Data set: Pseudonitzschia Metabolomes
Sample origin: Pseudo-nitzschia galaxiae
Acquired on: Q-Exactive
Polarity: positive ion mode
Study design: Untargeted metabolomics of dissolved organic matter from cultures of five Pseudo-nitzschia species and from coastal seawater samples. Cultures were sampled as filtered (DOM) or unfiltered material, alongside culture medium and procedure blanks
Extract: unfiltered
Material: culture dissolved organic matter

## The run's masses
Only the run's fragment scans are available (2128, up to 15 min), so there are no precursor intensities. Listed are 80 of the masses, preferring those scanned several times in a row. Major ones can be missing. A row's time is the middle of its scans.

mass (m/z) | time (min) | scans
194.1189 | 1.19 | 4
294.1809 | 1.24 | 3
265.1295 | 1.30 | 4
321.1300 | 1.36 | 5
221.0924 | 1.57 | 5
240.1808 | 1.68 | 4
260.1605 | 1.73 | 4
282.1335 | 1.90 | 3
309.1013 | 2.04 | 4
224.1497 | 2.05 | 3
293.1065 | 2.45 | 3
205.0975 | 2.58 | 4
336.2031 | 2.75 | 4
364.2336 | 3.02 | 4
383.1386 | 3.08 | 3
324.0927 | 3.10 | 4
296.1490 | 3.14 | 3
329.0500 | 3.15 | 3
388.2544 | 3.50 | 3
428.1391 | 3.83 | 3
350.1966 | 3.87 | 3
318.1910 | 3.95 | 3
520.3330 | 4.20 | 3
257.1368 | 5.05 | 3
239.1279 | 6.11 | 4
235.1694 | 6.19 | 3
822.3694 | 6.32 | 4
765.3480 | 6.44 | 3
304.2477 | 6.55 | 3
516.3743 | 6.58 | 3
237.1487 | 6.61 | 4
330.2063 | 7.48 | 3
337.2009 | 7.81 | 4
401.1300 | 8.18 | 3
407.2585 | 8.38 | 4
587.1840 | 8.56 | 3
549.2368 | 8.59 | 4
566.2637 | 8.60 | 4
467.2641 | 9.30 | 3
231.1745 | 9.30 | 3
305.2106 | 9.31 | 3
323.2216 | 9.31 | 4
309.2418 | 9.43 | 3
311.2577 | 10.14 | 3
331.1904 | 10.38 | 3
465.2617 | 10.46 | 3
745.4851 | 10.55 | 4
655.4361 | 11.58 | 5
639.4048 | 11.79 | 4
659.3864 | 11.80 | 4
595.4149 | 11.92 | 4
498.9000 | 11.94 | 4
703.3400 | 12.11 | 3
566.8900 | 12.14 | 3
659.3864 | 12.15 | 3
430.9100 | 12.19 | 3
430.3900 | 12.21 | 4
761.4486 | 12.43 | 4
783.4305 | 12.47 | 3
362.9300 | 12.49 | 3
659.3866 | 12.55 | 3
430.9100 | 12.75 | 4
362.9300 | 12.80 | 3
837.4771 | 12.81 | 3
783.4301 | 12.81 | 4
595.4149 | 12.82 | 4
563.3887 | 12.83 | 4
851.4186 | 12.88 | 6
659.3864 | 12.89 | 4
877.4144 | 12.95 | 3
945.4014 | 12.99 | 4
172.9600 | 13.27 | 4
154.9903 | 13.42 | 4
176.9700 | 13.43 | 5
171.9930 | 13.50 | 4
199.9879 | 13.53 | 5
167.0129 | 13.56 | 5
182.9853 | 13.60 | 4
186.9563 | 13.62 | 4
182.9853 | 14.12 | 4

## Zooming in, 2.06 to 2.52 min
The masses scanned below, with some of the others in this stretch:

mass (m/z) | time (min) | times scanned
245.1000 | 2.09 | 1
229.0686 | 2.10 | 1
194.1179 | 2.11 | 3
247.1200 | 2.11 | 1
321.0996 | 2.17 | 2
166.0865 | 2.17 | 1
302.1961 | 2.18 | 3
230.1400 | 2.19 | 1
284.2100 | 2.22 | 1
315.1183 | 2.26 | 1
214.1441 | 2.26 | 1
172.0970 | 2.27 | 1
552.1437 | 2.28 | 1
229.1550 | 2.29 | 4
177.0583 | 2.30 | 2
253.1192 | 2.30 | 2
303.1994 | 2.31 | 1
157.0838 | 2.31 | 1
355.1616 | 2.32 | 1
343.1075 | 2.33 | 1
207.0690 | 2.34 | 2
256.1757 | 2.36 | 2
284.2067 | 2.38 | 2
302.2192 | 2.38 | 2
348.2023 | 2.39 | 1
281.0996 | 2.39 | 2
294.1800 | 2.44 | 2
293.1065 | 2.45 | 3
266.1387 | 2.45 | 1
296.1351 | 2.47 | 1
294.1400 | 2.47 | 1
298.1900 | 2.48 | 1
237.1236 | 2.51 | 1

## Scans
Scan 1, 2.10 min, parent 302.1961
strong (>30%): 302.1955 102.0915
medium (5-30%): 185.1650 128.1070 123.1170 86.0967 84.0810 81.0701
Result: Tentatively CC1(C)CC(OC(=O)CCC(=O)O)CC(C)(C)N1CCO (C15H27NO5, [M+H]+). (p = 0.54).
Assigned peaks:
- 302.1955 = C15H28NO5+ (precursor)
- 128.1070 = C7H14NO+ (C8H14O4 lost)
- 123.1170 = C9H15+ (C6H13NO5 lost)
- 102.0915 = C5H12NO+
- 86.0967 = C5H12N+
- 84.0810 = C5H10N+
- 81.0701 = C6H9+
Structure candidates for C15H27NO5 [M+H]+, most likely first:
- CC1(C)CC(OC(=O)CCC(=O)O)CC(C)(C)N1CCO: 0.54
- CC1(C)CC(O)CC(C)(C)N1CCOC(=O)CCC(=O)O: 0.07
- CCON1C(C)(C)CC(OC(=O)CCC(=O)O)CC1(C)C: 0.03
- something else: 0.36

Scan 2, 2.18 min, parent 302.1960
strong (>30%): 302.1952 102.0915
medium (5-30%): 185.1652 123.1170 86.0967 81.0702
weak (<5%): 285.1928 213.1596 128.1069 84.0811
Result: Tentatively CC1(C)CC(OC(=O)CCC(=O)O)CC(C)(C)N1CCO (C15H27NO5, [M+H]+). (p = 0.54).
Assigned peaks:
- 302.1952 = C15H28NO5+ (precursor)
- 123.1170 = C9H15+ (C6H13NO5 lost)
- 102.0915 = C5H12NO+
- 86.0967 = C5H12N+
- 84.0811 = C5H10N+
- 81.0702 = C6H9+
Structure candidates for C15H27NO5 [M+H]+, most likely first:
- CC1(C)CC(OC(=O)CCC(=O)O)CC(C)(C)N1CCO: 0.54
- CC1(C)CC(O)CC(C)(C)N1CCOC(=O)CCC(=O)O: 0.07
- CCON1C(C)(C)CC(OC(=O)CCC(=O)O)CC1(C)C: 0.03
- something else: 0.36

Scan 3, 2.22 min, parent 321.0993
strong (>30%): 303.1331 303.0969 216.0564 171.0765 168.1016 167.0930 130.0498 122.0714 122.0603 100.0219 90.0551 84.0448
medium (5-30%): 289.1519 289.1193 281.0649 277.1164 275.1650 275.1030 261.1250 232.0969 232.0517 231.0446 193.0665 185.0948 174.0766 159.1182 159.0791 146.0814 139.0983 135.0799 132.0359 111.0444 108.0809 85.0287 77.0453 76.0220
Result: Fragments with one fitting formula: 167.0930 C7H11N4O+, 139.0983 C6H11N4+, 130.0498 C5H8NO3+, 122.0714 C6H8N3+, 122.0603 C7H8NO+, 111.0444 C6H7O2+, 108.0809 C7H10N+, 90.0551 C3H8NO2+, 85.0287 C4H5O2+, 84.0448 C4H6NO+. Often a marker: 84.0448 (glutamate or glutamine fragment); isomers are possible. Formula: undetermined. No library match.

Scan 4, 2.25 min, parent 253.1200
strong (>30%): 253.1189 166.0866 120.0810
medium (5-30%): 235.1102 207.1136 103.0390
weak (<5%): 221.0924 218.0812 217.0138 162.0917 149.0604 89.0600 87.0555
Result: Losses from the precursor: H2O to 235.1102, CH2O2 to 207.1136. Fragments with one fitting formula: 166.0866 C9H12NO2+, 120.0810 C8H10N+, 103.0390 C4H7O3+. Often a marker: 120.0810 (phenylalanine immonium); isomers are possible. Formula: undetermined. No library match.

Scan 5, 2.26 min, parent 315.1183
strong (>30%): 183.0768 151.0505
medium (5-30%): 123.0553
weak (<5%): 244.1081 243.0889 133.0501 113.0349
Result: Losses from the precursor: C5H8O4 to 183.0768. Fragments with one fitting formula: 123.0553 C6H7N2O+. Tentative formulas, best first: C13H19N2O7+, score 0.20. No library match.

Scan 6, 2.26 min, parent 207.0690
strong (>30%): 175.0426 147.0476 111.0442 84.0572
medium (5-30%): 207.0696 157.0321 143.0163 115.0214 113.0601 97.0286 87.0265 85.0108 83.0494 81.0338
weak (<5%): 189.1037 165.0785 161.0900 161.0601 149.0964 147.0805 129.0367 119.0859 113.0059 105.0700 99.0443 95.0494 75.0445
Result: Likely formula C8H14O4S ([M+H]+, ion C8H15O4S+). (p = 0.89).
Assigned peaks:
- 207.0696 = C8H15O4S+ (precursor)
- 175.0426 = C7H11O3S+ (CH4O lost)
- 157.0321 = C7H9O2S+
- 147.0476 = C6H11O2S+ (C2H4O2 lost)
- 143.0163 = C6H7O2S+
- 129.0367 = C6H9OS+ (C2H6O3 lost)
- 115.0214 = C5H7OS+ (C3H8O3 lost)
- 113.0601 = C6H9O2+ (C2H6O2S lost)
- 111.0442 = C6H7O2+
- 99.0443 = C5H7O2+ (C3H8O2S lost)
- 97.0286 = C5H5O2+
- 87.0265 = C4H7S+ (C4H8O4 lost)
- 85.0108 = C4H5S+ (C4H10O4 lost)
- 83.0494 = C5H7O+ (C3H8O3S lost)
- 81.0338 = C5H5O+
- 75.0445 = C3H7O2+ (C5H8O2S lost)

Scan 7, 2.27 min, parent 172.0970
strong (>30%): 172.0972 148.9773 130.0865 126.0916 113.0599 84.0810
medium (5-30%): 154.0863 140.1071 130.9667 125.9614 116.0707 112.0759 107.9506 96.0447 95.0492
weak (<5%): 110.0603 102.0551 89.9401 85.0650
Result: Likely formula C8H13NO3 ([M+H]+, ion C8H14NO3+). (p = 0.75).
Assigned peaks:
- 172.0972 = C8H14NO3+ (precursor)
- 154.0863 = C8H12NO2+ (H2O lost)
- 130.0865 = C6H12NO2+ (C2H2O lost)
- 126.0916 = C7H12NO+ (CH2O2 lost)
- 116.0707 = C5H10NO2+ (C3H4O lost)
- 113.0599 = C6H9O2+ (C2H5NO lost)
- 112.0759 = C6H10NO+ (C2H4O2 lost)
- 96.0447 = C5H6NO+ (C3H8O2 lost)
- 95.0492 = C6H7O+ (C2H7NO2 lost)
- 84.0810 = C5H10N+ (C3H4O3 lost)

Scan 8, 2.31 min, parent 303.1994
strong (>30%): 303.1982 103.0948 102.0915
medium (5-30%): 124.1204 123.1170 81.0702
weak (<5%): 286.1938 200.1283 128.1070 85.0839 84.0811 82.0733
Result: Tentatively CC1(C)CC(OC(=O)CCC(=O)O)CC(C)(C)N1CCO (C15H27NO5, [M+H]+). The selected precursor is its M+1 isotope peak. (p = 0.57)

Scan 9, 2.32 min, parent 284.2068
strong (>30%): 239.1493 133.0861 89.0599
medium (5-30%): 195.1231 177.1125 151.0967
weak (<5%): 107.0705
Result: Tentatively 3,6,9,12,15-Pentaoxaheptadecan-1-ol, CCOCCOCCOCCOCCOCCO (C12H26O6, [M+NH4]+). (p = 0.55). Class: Organooxygen compounds.
Assigned peaks:
- 239.1493 = C10H23O6+ (C2H7N lost)
- 195.1231 = C8H19O5+ (C4H11NO lost)
- 151.0967 = C6H15O4+ (C6H15NO2 lost)
- 133.0861 = C6H13O3+
- 89.0599 = C4H9O2+
Structure candidates for C12H26O6 [M+NH4]+, most likely first:
- 3,6,9,12,15-Pentaoxaheptadecan-1-ol, CCOCCOCCOCCOCCOCCO: 0.55
- something else: 0.45

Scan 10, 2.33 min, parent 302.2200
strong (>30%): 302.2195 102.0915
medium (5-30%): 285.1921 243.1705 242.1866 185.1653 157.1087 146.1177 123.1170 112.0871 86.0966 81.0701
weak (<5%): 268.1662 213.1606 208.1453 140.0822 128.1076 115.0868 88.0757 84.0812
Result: Likely formula C13H27N5O3 ([M+H]+, ion C13H28N5O3+). (p = 0.93). Class: Carboxylic acids and derivatives.
Assigned peaks:
- 302.2195 = C13H28N5O3+ (precursor)
- 285.1921 = C13H25N4O3+ (NH3 lost)
- 243.1705 = C12H23N2O3+ (CH5N3 lost)
- 242.1866 = C12H24N3O2+ (CH4N2O lost)
- 185.1653 = C10H21N2O+ (C3H7N3O2 lost)
- 157.1087 = C6H13N4O+ (C7H15NO2 lost)
- 146.1177 = C7H16NO2+ (C6H12N4O lost)
- 140.0822 = C6H10N3O+ (C7H18N2O2 lost)
- 123.1170 = C9H15+ (C4H13N5O3 lost)
- 112.0871 = C5H10N3+ (C8H18N2O3 lost)
- 102.0915 = C5H12NO+
- 86.0966 = C5H12N+
- 84.0812 = C5H10N+
- 81.0701 = C6H9+

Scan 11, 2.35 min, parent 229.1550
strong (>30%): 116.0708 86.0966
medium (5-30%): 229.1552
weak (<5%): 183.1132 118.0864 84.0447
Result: Tentatively H-Ile-Pro-OH, CCC(C)C(N)C(=O)N1CCCC1C(=O)O or a related isomer (C11H20N2O3, [M+H]+). (p = 0.51). Class: Carboxylic acids and derivatives.
Assigned peaks:
- 229.1552 = C11H21N2O3+ (precursor)
- 116.0708 = C5H10NO2+ (C6H11NO lost)
- 86.0966 = C5H12N+ (C6H9NO3 lost)
Structure candidates for C11H20N2O3 [M+H]+, most likely first:
- H-Ile-Pro-OH, CCC(C)C(N)C(=O)N1CCCC1C(=O)O: 0.18
- Leucylproline, CC(C)CC(N)C(=O)N1CCCC1C(=O)O: 0.14
- something else: 0.68

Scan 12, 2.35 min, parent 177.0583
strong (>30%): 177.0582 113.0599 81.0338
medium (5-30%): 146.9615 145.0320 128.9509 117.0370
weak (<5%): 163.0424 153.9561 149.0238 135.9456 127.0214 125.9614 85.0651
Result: Losses from the precursor: C2H4O2 to 117.0370. Fragments with one fitting formula: 113.0599 C6H9O2+. Tentative formulas, best first: C7H13O3S+, score 0.38. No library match.

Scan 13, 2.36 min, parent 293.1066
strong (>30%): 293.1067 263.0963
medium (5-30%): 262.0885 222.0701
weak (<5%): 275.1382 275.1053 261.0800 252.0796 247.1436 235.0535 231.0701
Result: Losses from the precursor: CH2O to 263.0963. Tentative formulas, best first: C13H17N4O2S+, score 0.65. Top candidate: [M+H]+ of C13H16N4O2S. Assuming C13H17N4O2S+: fragment formulas: 263.0963 C12H15N4OS+, 261.0800 C12H13N4OS+, 252.0796 C11H14N3O2S+, 235.0535 C11H11N2O2S+, 222.0701 C10H12N3OS+. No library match.

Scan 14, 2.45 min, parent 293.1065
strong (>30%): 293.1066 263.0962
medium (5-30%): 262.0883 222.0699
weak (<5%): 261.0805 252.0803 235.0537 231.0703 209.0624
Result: Losses from the precursor: CH2O to 263.0962. Tentative formulas, best first: C13H17N4O2S+, score 0.82. Top candidate: [M+H]+ of C13H16N4O2S. Assuming C13H17N4O2S+: peaks explained: 263.0962 C12H15N4OS+, 261.0805 C12H13N4OS+, 252.0803 C11H14N3O2S+, 222.0699 C10H12N3OS+. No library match.

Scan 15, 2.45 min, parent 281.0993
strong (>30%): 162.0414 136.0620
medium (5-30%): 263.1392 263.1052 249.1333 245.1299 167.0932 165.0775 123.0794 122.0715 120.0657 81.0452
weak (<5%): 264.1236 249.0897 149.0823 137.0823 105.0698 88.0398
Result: Tentative formulas, best first: C10H13N6O4+, score 0.53. Top candidate: [M+H]+ of C10H12N6O4. Assuming C10H13N6O4+: assigned ions: 167.0932 C7H11N4O+, 165.0775 C7H9N4O+, 162.0414 C6H4N5O+, 149.0823 C7H9N4+, 136.0620 C5H6N5+, 122.0715 C6H8N3+, 120.0657 C4H10NO3+, 81.0452 C4H5N2+. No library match.

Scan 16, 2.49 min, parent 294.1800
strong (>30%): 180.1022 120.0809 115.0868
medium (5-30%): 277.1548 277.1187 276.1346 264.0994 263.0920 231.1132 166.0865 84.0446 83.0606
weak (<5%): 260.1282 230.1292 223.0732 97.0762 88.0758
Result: Losses from the precursor: NH3 to 277.1548. Fragments with one fitting formula: 166.0865 C9H12NO2+, 120.0809 C8H10N+, 115.0868 C5H11N2O+, 84.0446 C4H6NO+, 83.0606 C4H7N2+. Often a marker: 120.0809 (phenylalanine immonium); isomers are possible. Formula: undetermined. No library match.

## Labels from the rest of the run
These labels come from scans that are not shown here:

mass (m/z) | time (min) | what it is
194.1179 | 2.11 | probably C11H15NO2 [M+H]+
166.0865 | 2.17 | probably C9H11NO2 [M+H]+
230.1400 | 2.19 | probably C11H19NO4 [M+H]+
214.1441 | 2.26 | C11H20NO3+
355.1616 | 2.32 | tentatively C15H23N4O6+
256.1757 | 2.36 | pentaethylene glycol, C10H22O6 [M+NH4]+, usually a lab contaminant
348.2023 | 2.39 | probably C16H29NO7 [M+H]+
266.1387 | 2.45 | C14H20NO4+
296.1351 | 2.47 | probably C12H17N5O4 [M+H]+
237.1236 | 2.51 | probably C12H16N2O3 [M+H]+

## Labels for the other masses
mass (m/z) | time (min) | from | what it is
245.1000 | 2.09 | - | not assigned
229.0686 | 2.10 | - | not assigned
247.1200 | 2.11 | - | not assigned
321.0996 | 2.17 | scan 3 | not assigned
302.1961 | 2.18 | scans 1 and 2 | tentatively CC1(C)CC(OC(=O)CCC(=O)O)CC(C)(C)N1CCO, C15H27NO5 [M+H]+, usually a lab contaminant
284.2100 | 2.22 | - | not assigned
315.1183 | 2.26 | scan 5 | not assigned
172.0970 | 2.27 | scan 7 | probably C8H13NO3 [M+H]+
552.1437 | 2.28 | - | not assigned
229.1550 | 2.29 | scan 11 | tentatively H-Ile-Pro-OH or an isomer, C11H20N2O3 [M+H]+
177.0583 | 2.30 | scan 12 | not assigned
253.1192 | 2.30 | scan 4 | not assigned
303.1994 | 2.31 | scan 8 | perhaps an isotope peak of C15H28NO5+
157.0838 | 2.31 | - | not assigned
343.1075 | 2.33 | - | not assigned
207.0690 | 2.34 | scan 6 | probably C8H14O4S [M+H]+
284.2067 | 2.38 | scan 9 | tentatively 3,6,9,12,15-Pentaoxaheptadecan-1-ol, C12H26O6 [M+NH4]+, usually a lab contaminant
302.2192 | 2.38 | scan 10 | probably C13H27N5O3 [M+H]+
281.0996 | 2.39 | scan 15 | not assigned
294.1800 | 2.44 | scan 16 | not assigned
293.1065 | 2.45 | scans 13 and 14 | not assigned
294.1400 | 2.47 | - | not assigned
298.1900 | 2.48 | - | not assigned